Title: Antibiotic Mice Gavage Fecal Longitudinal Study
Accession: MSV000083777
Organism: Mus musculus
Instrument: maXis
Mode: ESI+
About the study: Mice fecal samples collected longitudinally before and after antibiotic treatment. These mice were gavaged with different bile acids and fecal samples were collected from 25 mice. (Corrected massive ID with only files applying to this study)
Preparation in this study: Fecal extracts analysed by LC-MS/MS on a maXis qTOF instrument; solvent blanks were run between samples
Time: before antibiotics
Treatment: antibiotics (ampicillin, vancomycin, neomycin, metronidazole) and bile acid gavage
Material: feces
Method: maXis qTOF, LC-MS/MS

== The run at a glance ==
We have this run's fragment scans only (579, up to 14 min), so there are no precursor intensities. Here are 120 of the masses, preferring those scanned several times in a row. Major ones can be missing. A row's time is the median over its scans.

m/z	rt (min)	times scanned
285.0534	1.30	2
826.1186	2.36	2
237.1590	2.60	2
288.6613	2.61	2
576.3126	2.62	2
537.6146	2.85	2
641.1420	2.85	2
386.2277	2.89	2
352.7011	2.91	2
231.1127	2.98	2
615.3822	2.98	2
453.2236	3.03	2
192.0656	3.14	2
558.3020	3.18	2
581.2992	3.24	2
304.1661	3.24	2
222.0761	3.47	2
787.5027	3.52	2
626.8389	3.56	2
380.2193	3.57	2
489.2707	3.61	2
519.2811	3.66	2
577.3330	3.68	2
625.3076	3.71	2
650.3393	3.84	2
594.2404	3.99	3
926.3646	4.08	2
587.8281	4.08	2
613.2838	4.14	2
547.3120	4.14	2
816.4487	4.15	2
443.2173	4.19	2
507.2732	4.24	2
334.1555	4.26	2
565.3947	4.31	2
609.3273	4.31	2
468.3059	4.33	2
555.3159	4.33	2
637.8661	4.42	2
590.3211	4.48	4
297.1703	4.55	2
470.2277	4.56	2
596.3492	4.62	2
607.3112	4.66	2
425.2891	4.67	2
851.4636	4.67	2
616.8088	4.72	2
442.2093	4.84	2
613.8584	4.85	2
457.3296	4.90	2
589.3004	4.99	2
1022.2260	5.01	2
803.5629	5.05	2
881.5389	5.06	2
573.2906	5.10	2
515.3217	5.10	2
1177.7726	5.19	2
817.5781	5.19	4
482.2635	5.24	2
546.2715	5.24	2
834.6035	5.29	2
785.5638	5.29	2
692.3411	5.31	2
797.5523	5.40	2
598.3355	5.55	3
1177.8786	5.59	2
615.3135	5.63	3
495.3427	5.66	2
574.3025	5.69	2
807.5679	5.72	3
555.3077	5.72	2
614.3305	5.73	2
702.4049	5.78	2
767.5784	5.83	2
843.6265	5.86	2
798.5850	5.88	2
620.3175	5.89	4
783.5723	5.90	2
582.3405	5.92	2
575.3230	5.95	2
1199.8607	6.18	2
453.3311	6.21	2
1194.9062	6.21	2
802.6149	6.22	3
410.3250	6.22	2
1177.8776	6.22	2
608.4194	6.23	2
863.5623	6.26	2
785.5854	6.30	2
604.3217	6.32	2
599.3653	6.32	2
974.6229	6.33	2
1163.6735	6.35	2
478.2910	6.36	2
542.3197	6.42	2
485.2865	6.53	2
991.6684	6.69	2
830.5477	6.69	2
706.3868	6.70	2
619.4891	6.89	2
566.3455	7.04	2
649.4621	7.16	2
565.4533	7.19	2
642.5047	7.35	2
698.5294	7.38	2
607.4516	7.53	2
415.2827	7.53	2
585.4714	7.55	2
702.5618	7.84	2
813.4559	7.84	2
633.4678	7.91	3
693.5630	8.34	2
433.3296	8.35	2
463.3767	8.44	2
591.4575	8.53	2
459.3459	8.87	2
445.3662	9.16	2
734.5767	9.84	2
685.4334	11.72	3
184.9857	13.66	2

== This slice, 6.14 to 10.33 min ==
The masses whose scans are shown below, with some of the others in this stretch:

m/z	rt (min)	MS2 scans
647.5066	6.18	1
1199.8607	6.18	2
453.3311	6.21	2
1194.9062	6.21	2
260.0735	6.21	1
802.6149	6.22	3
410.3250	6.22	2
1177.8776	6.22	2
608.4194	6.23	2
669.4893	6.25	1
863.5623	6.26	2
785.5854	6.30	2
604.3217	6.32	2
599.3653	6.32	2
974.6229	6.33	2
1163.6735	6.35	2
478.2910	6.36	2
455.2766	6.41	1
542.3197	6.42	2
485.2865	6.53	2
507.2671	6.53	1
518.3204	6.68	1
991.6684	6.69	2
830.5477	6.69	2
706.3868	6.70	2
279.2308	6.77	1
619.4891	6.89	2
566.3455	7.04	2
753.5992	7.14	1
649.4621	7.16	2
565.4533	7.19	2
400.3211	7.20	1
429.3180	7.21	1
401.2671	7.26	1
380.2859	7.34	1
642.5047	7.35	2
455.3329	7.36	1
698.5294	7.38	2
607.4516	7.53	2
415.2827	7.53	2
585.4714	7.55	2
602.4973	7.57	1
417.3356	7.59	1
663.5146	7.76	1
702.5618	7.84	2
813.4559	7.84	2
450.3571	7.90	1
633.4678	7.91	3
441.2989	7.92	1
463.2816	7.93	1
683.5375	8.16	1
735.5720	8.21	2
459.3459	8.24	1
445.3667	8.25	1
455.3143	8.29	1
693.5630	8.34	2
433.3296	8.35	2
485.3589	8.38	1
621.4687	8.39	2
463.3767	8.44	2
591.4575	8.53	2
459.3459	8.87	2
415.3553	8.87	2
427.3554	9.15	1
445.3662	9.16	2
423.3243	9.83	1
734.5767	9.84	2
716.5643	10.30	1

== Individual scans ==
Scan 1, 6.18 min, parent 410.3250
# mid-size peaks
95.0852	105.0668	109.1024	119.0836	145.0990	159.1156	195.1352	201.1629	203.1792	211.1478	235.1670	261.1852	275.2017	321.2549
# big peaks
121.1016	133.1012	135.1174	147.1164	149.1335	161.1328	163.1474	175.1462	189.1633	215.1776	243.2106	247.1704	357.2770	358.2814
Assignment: Likely Deoxycholic acid, CC(CCC(=O)O)C1CCC2C3CCC4CC(O)CCC4(C)C3CC(O)C12C or a close isomer (C24H40O4, [M+NH4]+). Class: Steroids and steroid derivatives.
Annotated peaks: 95.0852 = C7H11+; 121.1016 = C9H13+; 133.1012 = C10H13+; 135.1174 = C10H15+; 147.1164 = C11H15+; 159.1156 = C12H15+; 161.1328 = C12H17+; 163.1474 = C12H19+; 189.1633 = C14H21+; 201.1629 = C15H21+; 203.1792 = C15H23+; 211.1478 = C16H19+; 357.2770 = C24H37O2+ loss of 2 H2O + NH3
Ranked candidates for C24H40O4 [M+NH4]+: Deoxycholic acid, CC(CCC(=O)O)C1CCC2C3CCC4CC(O)CCC4(C)C3CC(O)C12C (0.28); Hyodeoxycholic acid, CC(CCC(=O)O)C1CCC2C3CC(O)C4CC(O)CCC4(C)C3CCC12C (0.12); ChenoDeoxyCholic acid, CC(CCC(=O)O)C1CCC2C3C(O)CC4CC(O)CCC4(C)C3CCC12C (0.08); 3beta,4beta-Dihydroxy-5beta-cholan-24-oic acid, CC(CCC(=O)O)C1CCC2C3CCC4C(O)C(O)CCC4(C)C3CCC12C (0.07); CC(CCC(=O)O)C1CCC2C3CCC4CCC(O)C(O)C4(C)C3CCC12C (0.05); something else (0.40)

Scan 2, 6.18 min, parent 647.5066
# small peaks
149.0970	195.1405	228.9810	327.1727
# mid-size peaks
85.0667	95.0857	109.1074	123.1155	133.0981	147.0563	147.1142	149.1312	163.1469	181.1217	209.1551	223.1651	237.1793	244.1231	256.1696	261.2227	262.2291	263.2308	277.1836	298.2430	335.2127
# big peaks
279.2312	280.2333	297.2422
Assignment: Ion formula probably C36H71O9+.
Annotated peaks: 95.0857 = C7H11+; 163.1469 = C12H19+; 181.1217 = C11H17O2+; 279.2312 = C18H31O2+; 297.2422 = C18H33O3+

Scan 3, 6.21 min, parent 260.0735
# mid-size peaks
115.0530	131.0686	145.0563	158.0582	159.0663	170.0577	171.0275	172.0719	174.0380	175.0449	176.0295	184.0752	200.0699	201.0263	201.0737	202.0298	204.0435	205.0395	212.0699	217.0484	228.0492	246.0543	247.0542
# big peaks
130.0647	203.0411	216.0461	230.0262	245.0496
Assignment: Likely formula C14H13NO2S ([M+H]+, ion C14H14NO2S+).
Annotated peaks: 130.0647 = C9H8N+; 174.0380 = C10H8NS+ loss of C4H6O2; 175.0449 = C10H9NS+•; 184.0752 = C12H10NO+ loss of C2H4OS; 200.0699 = C12H10NO2+ loss of C2H4S; 212.0699 = C13H10NO2+ loss of CH4S; 216.0461 = C12H10NOS+ loss of C2H4O; 230.0262 = C12H8NO2S+ loss of C2H6; 245.0496 = C13H11NO2S+•

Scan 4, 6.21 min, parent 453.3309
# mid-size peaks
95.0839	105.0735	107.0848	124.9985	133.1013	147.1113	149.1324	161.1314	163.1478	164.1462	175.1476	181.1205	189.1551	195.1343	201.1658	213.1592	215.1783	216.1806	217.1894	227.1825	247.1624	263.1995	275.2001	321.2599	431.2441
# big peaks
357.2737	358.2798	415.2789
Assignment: Small ions: 163.1478 C12H19+, 161.1314 C12H17+, 149.1324 C11H17+, 133.1013 C10H13+, 107.0848 C8H11+. No formula scored well. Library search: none.

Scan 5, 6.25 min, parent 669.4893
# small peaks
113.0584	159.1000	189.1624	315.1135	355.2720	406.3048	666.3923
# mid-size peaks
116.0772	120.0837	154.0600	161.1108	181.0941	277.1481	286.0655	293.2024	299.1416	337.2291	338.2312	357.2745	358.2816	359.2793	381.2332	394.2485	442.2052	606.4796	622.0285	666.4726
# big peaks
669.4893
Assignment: Ion formula probably C36H70NaO9+. Another ion of the same compound would help confirm this.

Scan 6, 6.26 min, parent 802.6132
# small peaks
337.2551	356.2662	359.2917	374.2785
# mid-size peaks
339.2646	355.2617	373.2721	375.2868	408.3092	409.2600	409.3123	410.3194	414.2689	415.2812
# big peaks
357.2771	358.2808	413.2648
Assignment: Comes out with scan 1, and the two masses fit one molecule, C24H40O4, as [M+NH4]+ there and [2M+NH4]+ here. That would make the ion C48H84NO8+.
Annotated peaks: 355.2617 = C24H35O2+; 357.2771 = C24H37O2+; 373.2721 = C24H37O3+; 375.2868 = C24H39O3+; 408.3092 = C24H42NO4+; 410.3194 = C28H42O2+•; 415.2812 = C26H39O4+

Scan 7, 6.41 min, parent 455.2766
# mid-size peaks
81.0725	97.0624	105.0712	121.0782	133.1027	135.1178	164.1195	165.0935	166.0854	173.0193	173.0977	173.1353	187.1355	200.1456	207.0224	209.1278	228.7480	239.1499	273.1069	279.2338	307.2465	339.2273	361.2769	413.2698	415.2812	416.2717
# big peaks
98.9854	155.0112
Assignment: No formula scored well. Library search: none.

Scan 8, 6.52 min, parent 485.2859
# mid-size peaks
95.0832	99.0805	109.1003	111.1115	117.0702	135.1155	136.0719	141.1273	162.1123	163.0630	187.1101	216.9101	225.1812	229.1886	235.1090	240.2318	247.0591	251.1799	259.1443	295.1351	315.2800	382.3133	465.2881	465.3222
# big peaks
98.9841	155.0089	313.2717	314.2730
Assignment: Likely the lipid LPG 16:0 (C22H45O9P, [M+H]+).
Annotated peaks: 98.9841 = H4O4P+; 99.0805 = C6H11O+; 109.1003 = C8H13+; 117.0702 = C9H9+; 141.1273 = C9H17O+; 235.1090 = C10H20O4P+; 251.1799 = C19H23+; 259.1443 = C13H24O3P+; 313.2717 = C19H37O3+

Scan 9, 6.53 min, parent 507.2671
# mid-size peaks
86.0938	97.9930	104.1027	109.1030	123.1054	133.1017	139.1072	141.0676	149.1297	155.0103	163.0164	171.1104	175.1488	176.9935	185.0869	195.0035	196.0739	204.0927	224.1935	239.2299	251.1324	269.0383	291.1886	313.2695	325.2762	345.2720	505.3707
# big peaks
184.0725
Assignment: Comes out with scan 8, and the two masses fit one molecule, C22H45O9P, as [M+H]+ there and [M+Na]+ here. Without that clue: Small ions: 133.1017 C10H13+. No formula scored well. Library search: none.

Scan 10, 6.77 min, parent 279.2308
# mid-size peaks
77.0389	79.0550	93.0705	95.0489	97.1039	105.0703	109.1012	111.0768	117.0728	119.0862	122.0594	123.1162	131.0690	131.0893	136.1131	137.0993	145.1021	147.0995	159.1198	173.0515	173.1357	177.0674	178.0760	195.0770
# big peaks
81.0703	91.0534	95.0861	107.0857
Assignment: The ion is C18H31O2+.
Annotated peaks: 77.0389 = C6H5+; 79.0550 = C6H7+; 81.0703 = C6H9+; 91.0534 = C7H7+; 93.0705 = C7H9+; 95.0489 = C6H7O+; 95.0861 = C7H11+; 105.0703 = C8H9+; 107.0857 = C8H11+; 109.1012 = C8H13+; 119.0862 = C9H11+; 123.1162 = C9H15+

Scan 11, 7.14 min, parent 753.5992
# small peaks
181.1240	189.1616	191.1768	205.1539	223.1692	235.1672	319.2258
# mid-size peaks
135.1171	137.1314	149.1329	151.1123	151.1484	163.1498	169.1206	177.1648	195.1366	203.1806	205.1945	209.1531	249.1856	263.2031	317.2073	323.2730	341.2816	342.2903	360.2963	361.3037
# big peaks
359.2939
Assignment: The ion is C48H81O6+.
Annotated peaks: 135.1171 = C10H15+; 137.1314 = C10H17+; 149.1329 = C11H17+; 151.1123 = C10H15O+; 151.1484 = C11H19+; 195.1366 = C12H19O2+; 205.1945 = C15H25+; 209.1531 = C13H21O2+; 223.1692 = C14H23O2+; 249.1856 = C16H25O2+; 319.2258 = C20H31O3+; 323.2730 = C24H35+; 341.2816 = C24H37O+; 359.2939 = C24H39O2+

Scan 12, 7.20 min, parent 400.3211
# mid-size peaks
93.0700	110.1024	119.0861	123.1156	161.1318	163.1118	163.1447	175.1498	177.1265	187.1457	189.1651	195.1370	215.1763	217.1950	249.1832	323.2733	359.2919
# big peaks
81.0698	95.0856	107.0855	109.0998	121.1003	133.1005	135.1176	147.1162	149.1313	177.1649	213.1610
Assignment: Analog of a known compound (CC(CCC(=O)O)C1CCC2C3CCC4CC(NCC(=O)O)CCC4(C)C3CCC12C); mass difference -34.0055, -H2O2. (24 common, 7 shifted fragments) Ion C26H42NO2+, neutral C26H41NO2. Treat the relationship as a lead only.
Annotated peaks: 81.0698 = C6H9+; 93.0700 = C7H9+; 95.0856 = C7H11+; 107.0855 = C8H11+; 119.0861 = C9H11+; 121.1003 = C9H13+; 123.1156 = C9H15+; 133.1005 = C10H13+; 135.1176 = C10H15+; 147.1162 = C11H15+; 149.1313 = C11H17+; 161.1318 = C12H17+; 163.1118 = C11H15O+; 177.1265 = C12H17O+; 195.1370 = C12H19O2+; 217.1950 = C16H25+; 249.1832 = C16H25O2+; 323.2733 = C24H35+ loss of C2H7NO2; 359.2919 = C24H39O2+ loss of C2H3N

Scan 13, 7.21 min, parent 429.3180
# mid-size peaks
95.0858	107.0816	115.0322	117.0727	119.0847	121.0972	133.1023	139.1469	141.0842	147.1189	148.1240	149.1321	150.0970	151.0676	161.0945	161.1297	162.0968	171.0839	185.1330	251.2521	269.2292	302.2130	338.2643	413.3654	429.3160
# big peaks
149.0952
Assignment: Small ions: 149.1321 C11H17+, 139.1469 C10H19+, 119.0847 C9H11+, 95.0858 C7H11+. No formula scored well. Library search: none.

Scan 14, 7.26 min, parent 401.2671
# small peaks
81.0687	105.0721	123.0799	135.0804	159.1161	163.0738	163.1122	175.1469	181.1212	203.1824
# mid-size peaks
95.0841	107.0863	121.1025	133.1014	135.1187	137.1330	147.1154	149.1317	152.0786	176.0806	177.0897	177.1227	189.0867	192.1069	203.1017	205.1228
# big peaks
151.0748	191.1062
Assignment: Likely formula C25H36O4 ([M+H]+, ion C25H37O4+). Class: Prenol lipids.
Annotated peaks: 107.0863 = C8H11+; 123.0799 = C8H11O+; 133.1014 = C10H13+; 135.0804 = C9H11O+; 137.1330 = C10H17+; 149.1317 = C11H17+; 151.0748 = C9H11O2+; 159.1161 = C12H15+; 163.1122 = C11H15O+; 175.1469 = C13H19+; 177.0897 = C11H13O2+; 181.1212 = C11H17O2+; 191.1062 = C12H15O2+; 205.1228 = C13H17O2+
Ranked candidates for C25H36O4 [M+H]+: 11'-carboxy-gamma-tocotrienol, CC(=CCCC1(C)CCc2cc(O)c(C)c(C)c2O1)CCC=C(C)CCC(=O)O (0.51); something else (0.49)

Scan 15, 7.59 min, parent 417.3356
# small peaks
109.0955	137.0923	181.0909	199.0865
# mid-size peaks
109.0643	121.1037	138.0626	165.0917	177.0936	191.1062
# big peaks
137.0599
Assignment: The ion is C27H45O3+.
Annotated peaks: 109.0643 = C7H9O+; 137.0599 = C8H9O2+; 165.0917 = C10H13O2+; 191.1062 = C12H15O2+
Ranked candidates for C27H46O4 [M+H-H2O]+: [16]-Gingerol, CCCCCCCCCCCCCCCC(O)CC(=O)CCc1ccc(O)c(OC)c1 (0.29); something else (0.71)

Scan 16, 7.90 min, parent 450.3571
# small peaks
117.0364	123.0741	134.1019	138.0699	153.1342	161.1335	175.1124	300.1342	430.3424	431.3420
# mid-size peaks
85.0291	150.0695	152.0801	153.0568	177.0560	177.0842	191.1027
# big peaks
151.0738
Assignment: Ion formula probably C27H48NO4+. Some main peaks are unassigned, so the spectrum may be mixed.

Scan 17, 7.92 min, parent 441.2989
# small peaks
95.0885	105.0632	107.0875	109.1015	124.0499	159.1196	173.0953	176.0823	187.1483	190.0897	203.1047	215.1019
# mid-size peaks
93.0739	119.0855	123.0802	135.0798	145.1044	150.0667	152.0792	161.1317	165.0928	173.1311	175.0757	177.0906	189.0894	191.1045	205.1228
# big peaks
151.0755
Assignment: Likely formula C28H40O4 ([M+H]+, ion C28H41O4+).
Annotated peaks: 119.0855 = C9H11+; 123.0802 = C8H11O+; 135.0798 = C9H11O+; 151.0755 = C9H11O2+; 161.1317 = C12H17+; 173.0953 = C12H13O+; 173.1311 = C13H17+; 175.0757 = C11H11O2+; 177.0906 = C11H13O2+; 205.1228 = C13H17O2+
Ranked candidates for C28H40O4 [M+H]+: 13'-carboxy-gamma-tocotrienol, CC(=CCCC(C)=CCCC1(C)CCc2cc(O)c(C)c(C)c2O1)CCC=C(C)C(=O)O (0.14); CC(=CCCC(C)=CCCC1(C)CCc2c(C)c(O)cc(C)c2O1)CCC=C(C)C(=O)O (0.13); something else (0.73)

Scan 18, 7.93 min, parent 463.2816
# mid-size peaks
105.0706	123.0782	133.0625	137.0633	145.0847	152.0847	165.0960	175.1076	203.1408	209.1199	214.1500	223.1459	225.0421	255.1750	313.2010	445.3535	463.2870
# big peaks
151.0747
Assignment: Comes out with scan 17, and together they fit one molecule, C28H40O4, as [M+H]+ there and [M+Na]+ here. That would make the ion C28H40NaO4+.
Annotated peaks: 105.0706 = C8H9+; 123.0782 = C6H12NaO+; 133.0625 = C7H10NaO+; 145.0847 = C7H13O3+; 151.0747 = C9H11O2+; 203.1408 = C12H20NaO+; 255.1750 = C18H23O+

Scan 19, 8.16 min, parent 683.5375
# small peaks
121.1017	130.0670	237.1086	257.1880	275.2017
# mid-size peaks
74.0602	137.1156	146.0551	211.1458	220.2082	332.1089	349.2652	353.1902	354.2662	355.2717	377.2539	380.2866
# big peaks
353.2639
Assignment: The ion is C38H76NaO8+.
Annotated peaks: 121.1017 = C9H13+; 275.2017 = C18H27O2+; 353.2639 = C19H38NaO4+; 377.2539 = C19H37O7+

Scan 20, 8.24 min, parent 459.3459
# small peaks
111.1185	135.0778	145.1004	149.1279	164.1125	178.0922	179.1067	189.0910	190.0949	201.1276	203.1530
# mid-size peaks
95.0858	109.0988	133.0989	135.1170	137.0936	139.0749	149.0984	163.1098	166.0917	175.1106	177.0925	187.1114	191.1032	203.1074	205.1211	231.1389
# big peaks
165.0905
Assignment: The ion is C29H47O4+.
Annotated peaks: 95.0858 = C7H11+; 135.1170 = C10H15+; 139.0749 = C8H11O2+; 165.0905 = C10H13O2+; 175.1106 = C12H15O+; 179.1067 = C11H15O2+; 187.1114 = C13H15O+; 189.0910 = C12H13O2+; 203.1074 = C13H15O2+; 205.1211 = C13H17O2+; 231.1389 = C15H19O2+

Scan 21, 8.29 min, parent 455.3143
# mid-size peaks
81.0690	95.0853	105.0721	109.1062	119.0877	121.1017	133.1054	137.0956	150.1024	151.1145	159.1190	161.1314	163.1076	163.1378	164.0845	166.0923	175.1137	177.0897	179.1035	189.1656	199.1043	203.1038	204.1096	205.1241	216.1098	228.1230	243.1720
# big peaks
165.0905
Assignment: The ion is C29H43O4+.
Annotated peaks: 81.0690 = C6H9+; 95.0853 = C7H11+; 121.1017 = C9H13+; 137.0956 = C9H13O+; 161.1314 = C12H17+; 165.0905 = C10H13O2+; 177.0897 = C11H13O2+
Ranked candidates for C29H42O4 [M+H]+: 13'-carboxy-alpha-tocotrienol, CC(=CCCC(C)=CCCC1(C)CCc2c(C)c(O)c(C)c(C)c2O1)CCC=C(C)C(=O)O (0.15); something else (0.85)

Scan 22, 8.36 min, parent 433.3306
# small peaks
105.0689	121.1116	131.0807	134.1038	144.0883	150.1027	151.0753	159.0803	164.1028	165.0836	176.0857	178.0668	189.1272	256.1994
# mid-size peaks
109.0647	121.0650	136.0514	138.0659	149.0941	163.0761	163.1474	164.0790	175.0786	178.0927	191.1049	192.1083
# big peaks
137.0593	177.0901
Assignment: Tentatively Cc1cc(O)cc2c1OC(C)(CCCC(C)CCCC(C)CCCC(C)C(=O)O)CC2 or a related isomer (C27H44O4, [M+H]+). Class: Prenol lipids.
Annotated peaks: 109.0647 = C7H9O+; 121.0650 = C8H9O+; 137.0593 = C8H9O2+; 163.0761 = C10H11O2+; 163.1474 = C12H19+; 177.0901 = C11H13O2+

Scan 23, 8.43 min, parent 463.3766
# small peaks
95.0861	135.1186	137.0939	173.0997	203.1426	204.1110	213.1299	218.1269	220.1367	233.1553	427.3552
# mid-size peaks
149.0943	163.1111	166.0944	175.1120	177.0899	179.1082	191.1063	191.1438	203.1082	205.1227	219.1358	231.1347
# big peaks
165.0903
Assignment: Likely formula C29H50O4 ([M+H]+, ion C29H51O4+).
Annotated peaks: 163.1111 = C11H15O+; 165.0903 = C10H13O2+; 175.1120 = C12H15O+; 177.0899 = C11H13O2+; 191.1063 = C12H15O2+; 191.1438 = C13H19O+; 203.1426 = C14H19O+; 205.1227 = C13H17O2+; 427.3552 = C29H47O2+ loss of 2 H2O
Ranked candidates for C29H50O4 [M+H]+: Cc1c(C)c2c(c(C)c1O)CCC(C)(CCCC(C)CCCC(C)(O)CCCC(C)(C)O)O2 (0.22); Cc1c(C)c2c(c(C)c1O)CCC(C)(CCCC(C)CC(O)CC(C)CCCC(C)(C)O)O2 (0.05); CC1=C(C)C(=O)C(CCC(C)(O)CCCC(C)CCCC(C)CCCC(C)CO)=C(C)C1=O (0.04); something else (0.69)

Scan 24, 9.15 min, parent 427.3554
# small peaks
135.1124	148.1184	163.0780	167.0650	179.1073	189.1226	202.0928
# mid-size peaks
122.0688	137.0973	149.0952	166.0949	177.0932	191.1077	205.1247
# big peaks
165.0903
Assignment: The ion is C29H47O2+. Another ion of the same compound would help confirm this.
Annotated peaks: 149.0952 = C10H13O+; 165.0903 = C10H13O2+; 179.1073 = C11H15O2+

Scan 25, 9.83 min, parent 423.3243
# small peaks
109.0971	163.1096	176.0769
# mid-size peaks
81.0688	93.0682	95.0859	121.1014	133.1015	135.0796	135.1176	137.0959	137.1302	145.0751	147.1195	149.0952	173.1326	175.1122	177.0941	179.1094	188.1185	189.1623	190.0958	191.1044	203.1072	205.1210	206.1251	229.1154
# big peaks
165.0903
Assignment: The ion is C29H43O2+. Class: Prenol lipids.
Annotated peaks: 81.0688 = C6H9+; 95.0859 = C7H11+; 121.1014 = C9H13+; 133.1015 = C10H13+; 135.0796 = C9H11O+; 135.1176 = C10H15+; 137.0959 = C9H13O+; 149.0952 = C10H13O+; 165.0903 = C10H13O2+; 173.1326 = C13H17+; 175.1122 = C12H15O+; 189.1623 = C14H21+; 203.1072 = C13H15O2+; 205.1210 = C13H17O2+

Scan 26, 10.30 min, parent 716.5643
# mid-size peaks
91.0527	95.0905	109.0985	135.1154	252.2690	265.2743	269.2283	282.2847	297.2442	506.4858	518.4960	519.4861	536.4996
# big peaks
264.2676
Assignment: Lipid HexCer 34:1;O3 (C40H77NO9, [M+H]+); chains and positions are not fixed.
Annotated peaks: 252.2690 = C17H34N+; 264.2676 = C18H34N+; 536.4996 = C34H66NO3+

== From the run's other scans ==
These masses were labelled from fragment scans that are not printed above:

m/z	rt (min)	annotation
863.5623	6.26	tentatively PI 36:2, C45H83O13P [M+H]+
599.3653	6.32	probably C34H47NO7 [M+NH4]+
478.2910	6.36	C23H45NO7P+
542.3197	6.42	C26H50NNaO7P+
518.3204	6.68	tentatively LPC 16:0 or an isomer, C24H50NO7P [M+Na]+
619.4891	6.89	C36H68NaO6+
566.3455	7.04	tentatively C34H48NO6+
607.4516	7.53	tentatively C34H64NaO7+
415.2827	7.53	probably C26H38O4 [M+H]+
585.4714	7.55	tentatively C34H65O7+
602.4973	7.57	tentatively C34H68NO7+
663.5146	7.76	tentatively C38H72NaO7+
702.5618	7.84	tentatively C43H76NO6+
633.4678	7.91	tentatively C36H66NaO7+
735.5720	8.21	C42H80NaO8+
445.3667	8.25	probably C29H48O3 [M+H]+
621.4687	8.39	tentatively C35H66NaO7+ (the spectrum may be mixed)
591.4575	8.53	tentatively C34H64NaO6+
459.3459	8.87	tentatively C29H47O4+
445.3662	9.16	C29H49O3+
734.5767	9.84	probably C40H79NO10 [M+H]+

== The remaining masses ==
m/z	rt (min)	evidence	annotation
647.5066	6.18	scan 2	tentatively C36H71O9+
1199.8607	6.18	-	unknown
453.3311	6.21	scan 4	unknown
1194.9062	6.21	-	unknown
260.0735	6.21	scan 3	probably C14H13NO2S [M+H]+
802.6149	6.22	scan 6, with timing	probably [2M+NH4]+ of the molecule that gives 410.3250 (likely Deoxycholic acid or an isomer)
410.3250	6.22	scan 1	likely Deoxycholic acid or an isomer, C24H40O4 [M+NH4]+
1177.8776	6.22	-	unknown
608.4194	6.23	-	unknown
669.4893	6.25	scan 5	tentatively C36H70NaO9+
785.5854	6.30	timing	probably [2M+H]+ of the molecule that gives 410.3250 (likely Deoxycholic acid or an isomer)
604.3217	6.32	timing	probably [M+Na]+ of the molecule that gives 599.3653 (C34H47NO7)
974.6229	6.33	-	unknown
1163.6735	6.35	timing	probably [2M+H]+ of the molecule that gives 599.3653 (C34H47NO7)
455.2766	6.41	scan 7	unknown
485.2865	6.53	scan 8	likely LPG 16:0, C22H45O9P [M+H]+
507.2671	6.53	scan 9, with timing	probably [M+Na]+ of the molecule that gives 485.2865 (likely LPG 16:0)
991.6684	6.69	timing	probably [2M+H]+ of the molecule that gives 518.3204 (tentatively LPC 16:0 or an isomer)
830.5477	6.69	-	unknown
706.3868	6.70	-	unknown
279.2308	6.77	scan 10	C18H31O2+
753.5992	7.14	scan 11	C48H81O6+
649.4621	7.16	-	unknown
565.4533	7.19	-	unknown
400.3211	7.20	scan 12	C26H42NO2+
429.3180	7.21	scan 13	unknown
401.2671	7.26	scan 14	probably C25H36O4 [M+H]+
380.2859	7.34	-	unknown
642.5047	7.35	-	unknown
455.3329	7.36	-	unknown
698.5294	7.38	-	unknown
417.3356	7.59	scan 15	C27H45O3+
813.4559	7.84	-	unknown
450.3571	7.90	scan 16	tentatively C27H48NO4+ (the spectrum may be mixed)
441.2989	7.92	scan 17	probably C28H40O4 [M+H]+
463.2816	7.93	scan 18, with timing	probably [M+Na]+ of the molecule that gives 441.2989 (C28H40O4)
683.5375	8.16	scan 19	C38H76NaO8+
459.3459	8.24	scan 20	C29H47O4+
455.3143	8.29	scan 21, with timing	C29H43O4+, though it may just be [M+Na]+ of the molecule that gives 433.3296 (C27H44O4)
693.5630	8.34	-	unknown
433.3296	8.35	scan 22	tentatively Cc1cc(O)cc2c1OC(C)(CCCC(C)CCCC(C)CCCC(C)C(=O)O)CC2 or an isomer, C27H44O4 [M+H]+
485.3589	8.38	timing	probably [M+Na]+ of the molecule that gives 463.3767 (C29H50O4)
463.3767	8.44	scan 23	probably C29H50O4 [M+H]+
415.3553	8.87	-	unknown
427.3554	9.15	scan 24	probably C29H47O2+
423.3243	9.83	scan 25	C29H43O2+
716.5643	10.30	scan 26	HexCer 34:1;O3, C40H77NO9 [M+H]+

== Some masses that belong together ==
- At 6.22 min, 3 masses probably come from one molecule, likely Deoxycholic acid or an isomer (C24H40O4): 410.3250 [M+NH4]+, 785.5854 [2M+H]+ and 802.6149 [2M+NH4]+.
- At 6.32 min, 3 masses probably come from one molecule, C34H47NO7: 599.3653 [M+NH4]+, 604.3217 [M+Na]+ and 1163.6735 [2M+H]+.
- At 6.53 min, 2 masses probably come from one molecule, likely LPG 16:0 (C22H45O9P): 485.2865 [M+H]+ and 507.2671 [M+Na]+.
- At 6.68 min, 2 masses probably come from one molecule, tentatively LPC 16:0 or an isomer (C24H50NO7P): 518.3204 [M+Na]+ and 991.6684 [2M+H]+.
- At 7.92 min, 2 masses probably come from one molecule, C28H40O4: 441.2989 [M+H]+ and 463.2816 [M+Na]+.
- At 8.44 min, 2 masses probably come from one molecule, C29H50O4: 463.3767 [M+H]+ and 485.3589 [M+Na]+.